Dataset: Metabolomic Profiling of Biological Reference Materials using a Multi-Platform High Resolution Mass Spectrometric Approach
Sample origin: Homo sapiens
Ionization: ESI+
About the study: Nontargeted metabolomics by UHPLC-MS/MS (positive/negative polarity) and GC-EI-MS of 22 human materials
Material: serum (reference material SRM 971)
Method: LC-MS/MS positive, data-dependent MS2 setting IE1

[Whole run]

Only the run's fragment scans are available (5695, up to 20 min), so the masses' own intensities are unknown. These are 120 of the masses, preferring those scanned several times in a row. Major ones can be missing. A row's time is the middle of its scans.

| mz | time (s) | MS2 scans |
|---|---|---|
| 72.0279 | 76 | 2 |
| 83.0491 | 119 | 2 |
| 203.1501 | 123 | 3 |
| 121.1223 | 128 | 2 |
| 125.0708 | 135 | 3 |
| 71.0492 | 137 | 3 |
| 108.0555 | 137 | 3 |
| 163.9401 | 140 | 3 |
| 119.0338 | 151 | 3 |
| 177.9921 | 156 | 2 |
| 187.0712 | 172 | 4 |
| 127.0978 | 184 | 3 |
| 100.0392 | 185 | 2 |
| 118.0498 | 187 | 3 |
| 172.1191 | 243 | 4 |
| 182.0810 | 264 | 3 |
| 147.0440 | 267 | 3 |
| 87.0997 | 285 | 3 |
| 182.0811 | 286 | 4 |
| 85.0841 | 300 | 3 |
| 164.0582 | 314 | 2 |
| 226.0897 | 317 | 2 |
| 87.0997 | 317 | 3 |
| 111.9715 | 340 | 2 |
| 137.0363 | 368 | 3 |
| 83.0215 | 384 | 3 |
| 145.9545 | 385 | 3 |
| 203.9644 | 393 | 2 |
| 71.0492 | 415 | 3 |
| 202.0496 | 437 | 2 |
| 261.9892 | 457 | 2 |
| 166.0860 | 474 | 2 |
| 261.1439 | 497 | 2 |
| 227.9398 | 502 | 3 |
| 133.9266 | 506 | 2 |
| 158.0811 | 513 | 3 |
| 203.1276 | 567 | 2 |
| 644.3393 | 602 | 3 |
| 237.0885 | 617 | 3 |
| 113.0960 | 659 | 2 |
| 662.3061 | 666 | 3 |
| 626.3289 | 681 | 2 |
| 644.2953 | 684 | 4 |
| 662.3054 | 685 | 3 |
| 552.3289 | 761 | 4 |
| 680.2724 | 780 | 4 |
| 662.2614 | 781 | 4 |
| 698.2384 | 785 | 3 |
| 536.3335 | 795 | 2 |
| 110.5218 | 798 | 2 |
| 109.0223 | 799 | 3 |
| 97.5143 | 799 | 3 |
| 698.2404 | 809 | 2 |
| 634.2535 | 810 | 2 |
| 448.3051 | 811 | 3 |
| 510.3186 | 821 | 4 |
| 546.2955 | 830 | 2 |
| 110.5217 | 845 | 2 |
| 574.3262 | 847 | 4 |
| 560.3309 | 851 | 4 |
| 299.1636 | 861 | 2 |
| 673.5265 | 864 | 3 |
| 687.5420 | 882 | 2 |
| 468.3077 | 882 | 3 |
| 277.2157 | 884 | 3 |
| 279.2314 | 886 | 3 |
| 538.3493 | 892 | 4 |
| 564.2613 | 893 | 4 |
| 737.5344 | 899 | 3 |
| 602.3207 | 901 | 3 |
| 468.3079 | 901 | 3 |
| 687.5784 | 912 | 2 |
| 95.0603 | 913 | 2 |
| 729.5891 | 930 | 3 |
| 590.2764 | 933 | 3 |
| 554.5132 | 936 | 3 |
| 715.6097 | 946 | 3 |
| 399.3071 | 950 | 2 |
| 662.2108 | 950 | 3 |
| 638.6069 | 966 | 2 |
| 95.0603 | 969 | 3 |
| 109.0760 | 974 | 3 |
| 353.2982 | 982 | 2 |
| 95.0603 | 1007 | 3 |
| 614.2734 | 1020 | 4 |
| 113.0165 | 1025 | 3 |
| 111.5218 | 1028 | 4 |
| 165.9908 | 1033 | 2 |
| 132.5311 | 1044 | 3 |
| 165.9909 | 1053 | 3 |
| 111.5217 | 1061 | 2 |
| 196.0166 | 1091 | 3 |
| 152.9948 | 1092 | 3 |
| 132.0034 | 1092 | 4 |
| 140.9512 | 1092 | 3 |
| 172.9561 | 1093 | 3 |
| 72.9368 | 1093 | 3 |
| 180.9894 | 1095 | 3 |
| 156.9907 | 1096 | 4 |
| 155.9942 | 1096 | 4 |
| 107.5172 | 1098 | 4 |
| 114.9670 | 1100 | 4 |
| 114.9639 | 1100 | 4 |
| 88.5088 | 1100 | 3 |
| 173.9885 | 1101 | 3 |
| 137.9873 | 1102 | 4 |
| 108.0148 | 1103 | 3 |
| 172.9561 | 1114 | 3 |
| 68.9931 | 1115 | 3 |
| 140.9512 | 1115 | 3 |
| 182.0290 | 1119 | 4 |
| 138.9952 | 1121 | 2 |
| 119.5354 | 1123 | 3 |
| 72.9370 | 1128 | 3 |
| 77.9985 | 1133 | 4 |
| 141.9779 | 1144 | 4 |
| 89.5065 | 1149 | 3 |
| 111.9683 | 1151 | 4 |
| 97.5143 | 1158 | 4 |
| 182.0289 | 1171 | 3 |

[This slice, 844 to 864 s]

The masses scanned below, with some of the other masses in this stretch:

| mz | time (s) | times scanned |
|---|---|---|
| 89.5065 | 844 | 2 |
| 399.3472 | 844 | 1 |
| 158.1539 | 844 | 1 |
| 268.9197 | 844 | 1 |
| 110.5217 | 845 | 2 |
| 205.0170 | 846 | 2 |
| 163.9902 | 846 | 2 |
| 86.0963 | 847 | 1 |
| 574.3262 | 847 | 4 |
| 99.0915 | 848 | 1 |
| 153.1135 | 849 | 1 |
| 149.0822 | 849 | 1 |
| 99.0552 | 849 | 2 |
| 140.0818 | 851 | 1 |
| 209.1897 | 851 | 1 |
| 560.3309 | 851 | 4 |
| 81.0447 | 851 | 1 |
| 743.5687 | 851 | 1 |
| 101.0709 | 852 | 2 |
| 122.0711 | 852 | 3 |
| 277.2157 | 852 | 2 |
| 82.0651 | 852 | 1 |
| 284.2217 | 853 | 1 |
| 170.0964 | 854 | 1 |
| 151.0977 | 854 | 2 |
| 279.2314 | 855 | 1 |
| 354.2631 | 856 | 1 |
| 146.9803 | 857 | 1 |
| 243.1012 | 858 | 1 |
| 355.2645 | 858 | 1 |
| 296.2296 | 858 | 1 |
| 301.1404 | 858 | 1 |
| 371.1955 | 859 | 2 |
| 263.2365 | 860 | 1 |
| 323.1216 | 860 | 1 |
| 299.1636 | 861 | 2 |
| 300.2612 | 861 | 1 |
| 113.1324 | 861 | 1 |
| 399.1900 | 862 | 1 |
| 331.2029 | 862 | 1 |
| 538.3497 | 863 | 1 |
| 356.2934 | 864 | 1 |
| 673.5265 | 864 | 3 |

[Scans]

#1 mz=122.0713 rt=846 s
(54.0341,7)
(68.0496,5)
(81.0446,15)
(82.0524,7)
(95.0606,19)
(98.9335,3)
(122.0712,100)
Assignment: Assigned ions: 95.0606 C5H7N2+, 81.0446 C4H5N2+, 68.0496 C4H6N+, 54.0341 C3H4N+. Ion formula C6H8N3+; adduct and structure open. Confidence 1.00.

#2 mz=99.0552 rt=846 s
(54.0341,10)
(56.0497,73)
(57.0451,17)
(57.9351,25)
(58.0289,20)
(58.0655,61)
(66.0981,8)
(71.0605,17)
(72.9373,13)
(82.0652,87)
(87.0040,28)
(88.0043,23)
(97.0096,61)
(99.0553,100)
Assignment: Fragments: 58.0289 C2H4NO+, 56.0497 C3H6N+. Ion C4H7N2O+, likely [M+H]+ of C4H6N2O; structure open.

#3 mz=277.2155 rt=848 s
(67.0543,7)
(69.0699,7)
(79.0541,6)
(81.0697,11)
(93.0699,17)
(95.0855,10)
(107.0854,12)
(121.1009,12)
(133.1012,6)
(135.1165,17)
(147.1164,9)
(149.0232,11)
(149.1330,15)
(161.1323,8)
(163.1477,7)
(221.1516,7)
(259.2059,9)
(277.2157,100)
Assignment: Ion formula C18H29O2+; adduct and structure open. Confidence 1.00.

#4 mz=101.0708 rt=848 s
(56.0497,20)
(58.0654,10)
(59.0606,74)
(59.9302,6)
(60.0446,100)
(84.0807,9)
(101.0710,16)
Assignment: Fragment formulas: 60.0446 C2H6NO+, 59.0606 C2H7N2+. Best ion formula, uncertain: C4H9N2O+. Confidence 0.69.

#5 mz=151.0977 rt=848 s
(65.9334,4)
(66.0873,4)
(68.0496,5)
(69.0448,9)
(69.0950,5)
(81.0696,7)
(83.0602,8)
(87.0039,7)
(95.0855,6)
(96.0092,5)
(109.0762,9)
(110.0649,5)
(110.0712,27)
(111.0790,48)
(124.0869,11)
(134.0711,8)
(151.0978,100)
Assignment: Peaks explained: 124.0869 C6H10N3+, 110.0712 C5H8N3+, 109.0762 C6H9N2+, 69.0448 C3H5N2+. Ion formula C7H11N4+; adduct and structure open. Confidence 1.00.

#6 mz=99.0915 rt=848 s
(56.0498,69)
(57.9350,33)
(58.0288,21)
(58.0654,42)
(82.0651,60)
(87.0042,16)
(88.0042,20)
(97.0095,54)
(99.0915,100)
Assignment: Peaks explained: 82.0651 C5H8N+, 58.0654 C3H8N+, 56.0498 C3H6N+. Ion formula C5H11N2+; adduct and structure open. Confidence 1.00.

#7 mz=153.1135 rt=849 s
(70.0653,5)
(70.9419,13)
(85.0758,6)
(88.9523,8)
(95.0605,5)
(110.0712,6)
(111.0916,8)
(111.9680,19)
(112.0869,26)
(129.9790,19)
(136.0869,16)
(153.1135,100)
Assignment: Assigned product ions: 136.0869 C7H10N3+, 112.0869 C5H10N3+. Ion formula C7H13N4+; adduct and structure open. Confidence 0.92.

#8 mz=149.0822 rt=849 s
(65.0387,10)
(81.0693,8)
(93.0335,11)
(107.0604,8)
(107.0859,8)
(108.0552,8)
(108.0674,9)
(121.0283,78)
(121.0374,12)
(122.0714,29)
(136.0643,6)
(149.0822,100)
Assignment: Peaks explained: 122.0714 C6H8N3+, 108.0552 C5H6N3+, 107.0604 C6H7N2+, 65.0387 C5H5+. Ion C7H9N4+, likely [M+H]+ of C7H8N4; structure open.

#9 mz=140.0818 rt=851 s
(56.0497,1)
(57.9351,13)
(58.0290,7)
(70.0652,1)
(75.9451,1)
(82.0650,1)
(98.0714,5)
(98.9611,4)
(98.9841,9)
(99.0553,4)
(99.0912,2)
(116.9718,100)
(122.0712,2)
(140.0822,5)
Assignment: Assigned ions: 98.0714 C4H8N3+, 58.0290 C2H4NO+. Ion C6H10N3O+, likely [M+H]+ of C6H9N3O; structure open. Much of the strong signal is not assigned to this ion.

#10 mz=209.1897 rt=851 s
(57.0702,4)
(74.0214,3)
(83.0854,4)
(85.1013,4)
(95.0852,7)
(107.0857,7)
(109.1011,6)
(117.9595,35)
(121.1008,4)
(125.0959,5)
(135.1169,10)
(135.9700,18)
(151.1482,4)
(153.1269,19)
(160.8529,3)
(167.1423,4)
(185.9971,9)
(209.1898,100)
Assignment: Fragment formulas: 153.1269 C10H17O+, 135.1169 C10H15+, 107.0857 C8H11+, 95.0852 C7H11+. Best ion formula, uncertain: C14H25O+. Confidence 0.83.
Possible structures for C14H26O2 [M+H-H2O]+ (probability): 2,4,7,9-Tetramethyl-5-decyne-4,7-diol, CC(C)CC(C)(O)C#CC(C)(O)CC(C)C (25%); other (75%)

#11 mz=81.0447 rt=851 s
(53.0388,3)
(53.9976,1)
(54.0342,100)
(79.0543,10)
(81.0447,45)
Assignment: Ion C4H5N2+, likely [M+H]+ of C4H4N2; structure open. This scan alone may not settle the call. Confidence 0.85.
Possible structures (probability): Pyrimidine, c1cncnc1 as [M+H]+ (31%); 1H-imidazol-5-ylmethanol, OCc1cnc[nH]1 as [M+H-H2O]+ (6%); Pyrazine, c1cnccn1 as [M+H]+ (3%); other (60%)

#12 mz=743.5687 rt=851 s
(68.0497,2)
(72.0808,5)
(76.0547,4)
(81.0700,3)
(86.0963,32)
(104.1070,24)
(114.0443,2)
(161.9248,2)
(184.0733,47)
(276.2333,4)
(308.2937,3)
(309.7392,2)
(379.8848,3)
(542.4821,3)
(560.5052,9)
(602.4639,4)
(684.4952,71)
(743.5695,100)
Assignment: Ranked ion formulas (unconfirmed): C41H80N2O7P+, score 0.74. If right, neutral C41H79N2O7P, [M+H]+. Under C41H80N2O7P+: peaks explained: 684.4952 C38H71NO7P+, 184.0733 C5H15NO4P+, 86.0963 C5H12N+. Neutral losses: C3H9N to 684.4952.

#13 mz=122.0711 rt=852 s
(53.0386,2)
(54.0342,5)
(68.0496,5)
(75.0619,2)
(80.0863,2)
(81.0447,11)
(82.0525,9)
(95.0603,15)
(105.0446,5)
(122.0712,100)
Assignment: Ion formula C6H8N3+; adduct and structure open. Confidence 1.00.

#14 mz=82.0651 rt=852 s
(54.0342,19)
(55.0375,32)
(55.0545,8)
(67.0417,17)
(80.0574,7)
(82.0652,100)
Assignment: Assigned ions: 55.0545 C4H7+, 54.0342 C3H4N+. Ion C5H8N+, likely [M+H]+ of C5H7N; structure open. Confidence 0.91.

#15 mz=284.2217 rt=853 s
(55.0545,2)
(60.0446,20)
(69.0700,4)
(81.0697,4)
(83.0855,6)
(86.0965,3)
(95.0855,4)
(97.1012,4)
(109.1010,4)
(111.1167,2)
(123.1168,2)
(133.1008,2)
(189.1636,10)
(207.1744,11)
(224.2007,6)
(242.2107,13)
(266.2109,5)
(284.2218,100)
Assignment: Fragments: 242.2107 C14H28NO2+, 207.1744 C14H23O+, 189.1636 C14H21+, 60.0446 C2H6NO+. Ion formula C16H30NO3+; adduct and structure open. Confidence 0.99.

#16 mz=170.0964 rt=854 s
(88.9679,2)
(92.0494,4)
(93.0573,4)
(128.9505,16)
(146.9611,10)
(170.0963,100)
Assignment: Ion formula C12H12N+; adduct and structure open.

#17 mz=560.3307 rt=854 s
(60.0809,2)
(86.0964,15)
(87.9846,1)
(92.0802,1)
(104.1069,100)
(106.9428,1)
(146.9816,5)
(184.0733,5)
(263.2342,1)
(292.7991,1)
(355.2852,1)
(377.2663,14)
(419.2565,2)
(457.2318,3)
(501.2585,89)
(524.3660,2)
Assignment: Assigned ions: 501.2585 C23H43NaO8P+, 377.2663 C21H38NaO4+, 104.1069 C5H14NO+, 86.0964 C5H12N+. Likely the lipid LPC 18:1;O (C26H52NO8P, [M+Na]+). Confidence 0.88.

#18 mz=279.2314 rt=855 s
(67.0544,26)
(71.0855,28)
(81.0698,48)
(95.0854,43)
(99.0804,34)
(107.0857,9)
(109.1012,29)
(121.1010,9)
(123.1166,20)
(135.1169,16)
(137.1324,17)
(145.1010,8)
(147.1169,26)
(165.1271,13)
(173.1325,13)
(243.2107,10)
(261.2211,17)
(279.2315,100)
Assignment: Peaks explained: 99.0804 C6H11O+, 95.0854 C7H11+, 81.0698 C6H9+. Ion formula C18H31O2+; adduct and structure open. Confidence 1.00. Class: Fatty Acyls.

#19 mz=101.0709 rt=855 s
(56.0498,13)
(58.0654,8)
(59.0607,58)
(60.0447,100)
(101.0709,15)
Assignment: Fragment formulas: 60.0447 C2H6NO+, 59.0607 C2H7N2+. Ion formula C4H9N2O+; adduct and structure open. Confidence 1.00.

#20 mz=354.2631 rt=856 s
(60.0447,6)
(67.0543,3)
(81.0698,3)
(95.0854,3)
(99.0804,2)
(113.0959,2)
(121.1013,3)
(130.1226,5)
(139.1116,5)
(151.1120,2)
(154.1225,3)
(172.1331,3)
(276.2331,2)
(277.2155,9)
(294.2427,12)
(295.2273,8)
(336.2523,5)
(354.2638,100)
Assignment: Assigned product ions: 295.2273 C18H31O3+, 294.2427 C18H32NO2+, 277.2155 C18H29O2+. Ion formula C20H36NO4+; adduct and structure open. Confidence 0.99.

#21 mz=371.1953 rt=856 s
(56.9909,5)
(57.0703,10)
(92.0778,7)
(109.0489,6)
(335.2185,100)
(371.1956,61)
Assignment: Fragment formulas: 335.2185 C18H32NaO4+, 109.0489 C3H9O4+, 57.0703 C4H9+. Ion formula C18H33ClNaO4+; adduct and structure open. Confidence 0.92.

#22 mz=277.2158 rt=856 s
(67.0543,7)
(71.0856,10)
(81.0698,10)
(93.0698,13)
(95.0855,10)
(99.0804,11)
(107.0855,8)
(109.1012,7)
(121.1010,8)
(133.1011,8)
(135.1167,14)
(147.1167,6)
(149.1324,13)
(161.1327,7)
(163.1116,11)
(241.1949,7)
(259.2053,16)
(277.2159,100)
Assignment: Assigned ions: 259.2053 C18H27O+, 163.1116 C11H15O+, 149.1324 C11H17+, 135.1167 C10H15+, 99.0804 C6H11O+, 93.0698 C7H9+. Ion formula C18H29O2+; adduct and structure open. Confidence 1.00. Class: Fatty Acyls.

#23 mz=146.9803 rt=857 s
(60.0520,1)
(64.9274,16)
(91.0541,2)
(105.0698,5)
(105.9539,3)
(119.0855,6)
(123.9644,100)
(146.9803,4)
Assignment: Unknown.

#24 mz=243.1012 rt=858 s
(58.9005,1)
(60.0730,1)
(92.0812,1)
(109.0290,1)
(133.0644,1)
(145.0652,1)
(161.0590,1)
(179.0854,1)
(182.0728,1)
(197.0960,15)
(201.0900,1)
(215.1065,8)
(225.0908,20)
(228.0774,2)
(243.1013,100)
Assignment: Assigned product ions: 225.0908 C15H13O2+, 215.1065 C14H15O2+, 197.0960 C14H13O+. Ion formula C15H15O3+; adduct and structure open. Confidence 1.00.

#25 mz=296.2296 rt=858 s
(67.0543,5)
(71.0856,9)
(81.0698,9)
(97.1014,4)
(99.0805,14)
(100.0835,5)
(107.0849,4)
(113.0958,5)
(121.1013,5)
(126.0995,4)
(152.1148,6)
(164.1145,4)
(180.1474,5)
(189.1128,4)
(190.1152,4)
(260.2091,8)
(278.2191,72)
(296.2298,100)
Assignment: Ion formula C18H31O3+; adduct and structure open. What was isolated is the M+1 isotope of that ion.

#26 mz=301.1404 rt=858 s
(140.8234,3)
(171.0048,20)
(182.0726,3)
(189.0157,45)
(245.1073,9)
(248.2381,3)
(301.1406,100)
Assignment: [M+Na]+ of C16H22O4; a weak lead is Dibutyl phthalate, CCCCOC(=O)c1ccccc1C(=O)OCCCC or something close to it. Confidence 0.52. Class: Benzene and substituted derivatives.

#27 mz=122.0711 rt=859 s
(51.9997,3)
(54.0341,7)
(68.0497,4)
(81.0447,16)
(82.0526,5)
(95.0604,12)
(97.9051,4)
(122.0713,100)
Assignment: Assigned product ions: 95.0604 C5H7N2+, 81.0447 C4H5N2+, 54.0341 C3H4N+. Ion formula C6H8N3+; adduct and structure open. Confidence 1.00.

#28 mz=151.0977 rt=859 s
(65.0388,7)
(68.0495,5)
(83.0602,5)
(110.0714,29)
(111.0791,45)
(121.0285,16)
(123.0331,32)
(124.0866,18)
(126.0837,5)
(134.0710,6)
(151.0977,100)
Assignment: Assigned ions: 124.0866 C6H10N3+, 110.0714 C5H8N3+, 65.0388 C5H5+. Ion formula C7H11N4+; adduct and structure open. Confidence 0.95.

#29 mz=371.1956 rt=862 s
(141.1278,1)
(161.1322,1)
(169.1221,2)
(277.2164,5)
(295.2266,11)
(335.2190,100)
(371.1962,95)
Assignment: Peaks explained: 335.2190 C18H32NaO4+, 295.2266 C18H31O3+, 277.2164 C18H29O2+. Best ion formula, uncertain: C18H33ClNaO4+. Confidence 0.67.
Possible structures for C18H33ClO4 [M+Na]+ (probability): CCC(Cl)C1OC(C)(CC(CC)C(O)CC(=O)OC)CC1CC (10%); other (90%)

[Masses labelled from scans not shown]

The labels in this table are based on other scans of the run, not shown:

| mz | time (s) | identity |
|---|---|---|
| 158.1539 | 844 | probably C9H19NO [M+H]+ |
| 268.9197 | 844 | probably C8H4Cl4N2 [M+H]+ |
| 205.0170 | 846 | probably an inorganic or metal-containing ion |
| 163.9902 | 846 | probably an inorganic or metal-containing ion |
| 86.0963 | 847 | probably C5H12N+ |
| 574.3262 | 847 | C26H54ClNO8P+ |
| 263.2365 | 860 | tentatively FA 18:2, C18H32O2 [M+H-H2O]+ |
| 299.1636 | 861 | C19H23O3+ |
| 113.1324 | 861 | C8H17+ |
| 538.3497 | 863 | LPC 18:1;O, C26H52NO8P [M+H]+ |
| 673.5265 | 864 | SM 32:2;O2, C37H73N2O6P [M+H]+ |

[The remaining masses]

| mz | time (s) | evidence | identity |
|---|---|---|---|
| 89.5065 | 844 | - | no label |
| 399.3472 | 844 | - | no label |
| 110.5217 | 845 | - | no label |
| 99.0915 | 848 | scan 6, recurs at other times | C5H11N2+ (perhaps background, or a peak's tail) |
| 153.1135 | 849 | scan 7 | C7H13N4+ |
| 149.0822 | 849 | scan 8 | probably C7H8N4 [M+H]+ |
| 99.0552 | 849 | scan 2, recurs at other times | probably C4H6N2O [M+H]+ (perhaps background, or a peak's tail) |
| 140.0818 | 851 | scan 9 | probably C6H9N3O [M+H]+ (the spectrum may be mixed) |
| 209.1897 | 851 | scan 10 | tentatively C14H25O+ |
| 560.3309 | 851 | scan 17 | likely LPC 18:1;O, C26H52NO8P [M+Na]+ |
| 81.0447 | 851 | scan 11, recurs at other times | probably C4H4N2 [M+H]+ (perhaps background, or a peak's tail) |
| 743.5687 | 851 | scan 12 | no label |
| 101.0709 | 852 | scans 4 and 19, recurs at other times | tentatively C4H9N2O+ (perhaps background, or a peak's tail) |
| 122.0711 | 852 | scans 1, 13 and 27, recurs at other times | C6H8N3+ (perhaps background, or a peak's tail) |
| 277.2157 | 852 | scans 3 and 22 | C18H29O2+ |
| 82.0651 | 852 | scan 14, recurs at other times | probably C5H7N [M+H]+ (perhaps background, or a peak's tail) |
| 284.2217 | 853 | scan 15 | C16H30NO3+ |
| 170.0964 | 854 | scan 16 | probably C12H12N+ |
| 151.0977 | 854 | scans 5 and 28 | C7H11N4+ |
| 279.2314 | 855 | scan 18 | C18H31O2+ |
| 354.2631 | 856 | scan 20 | C20H36NO4+ |
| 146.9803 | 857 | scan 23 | no label |
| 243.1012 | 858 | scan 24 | C15H15O3+ |
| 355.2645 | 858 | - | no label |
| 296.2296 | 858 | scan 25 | perhaps an isotope peak of C18H31O3+ |
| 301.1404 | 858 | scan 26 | tentatively Dibutyl phthalate or an isomer, C16H22O4 [M+Na]+, usually a lab contaminant |
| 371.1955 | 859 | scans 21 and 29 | C18H33ClNaO4+ |
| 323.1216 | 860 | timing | probably [M+2Na-H]+ of the molecule that gives 301.1404 (tentatively Dibutyl phthalate or an isomer), usually a lab contaminant |
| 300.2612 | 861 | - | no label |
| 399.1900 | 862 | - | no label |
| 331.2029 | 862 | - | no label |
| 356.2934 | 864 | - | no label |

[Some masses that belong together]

- At 858 s, 2 masses probably come from one molecule, tentatively Dibutyl phthalate or an isomer (C16H22O4), usually a lab contaminant: 301.1404 [M+Na]+ and 323.1216 [M+2Na-H]+.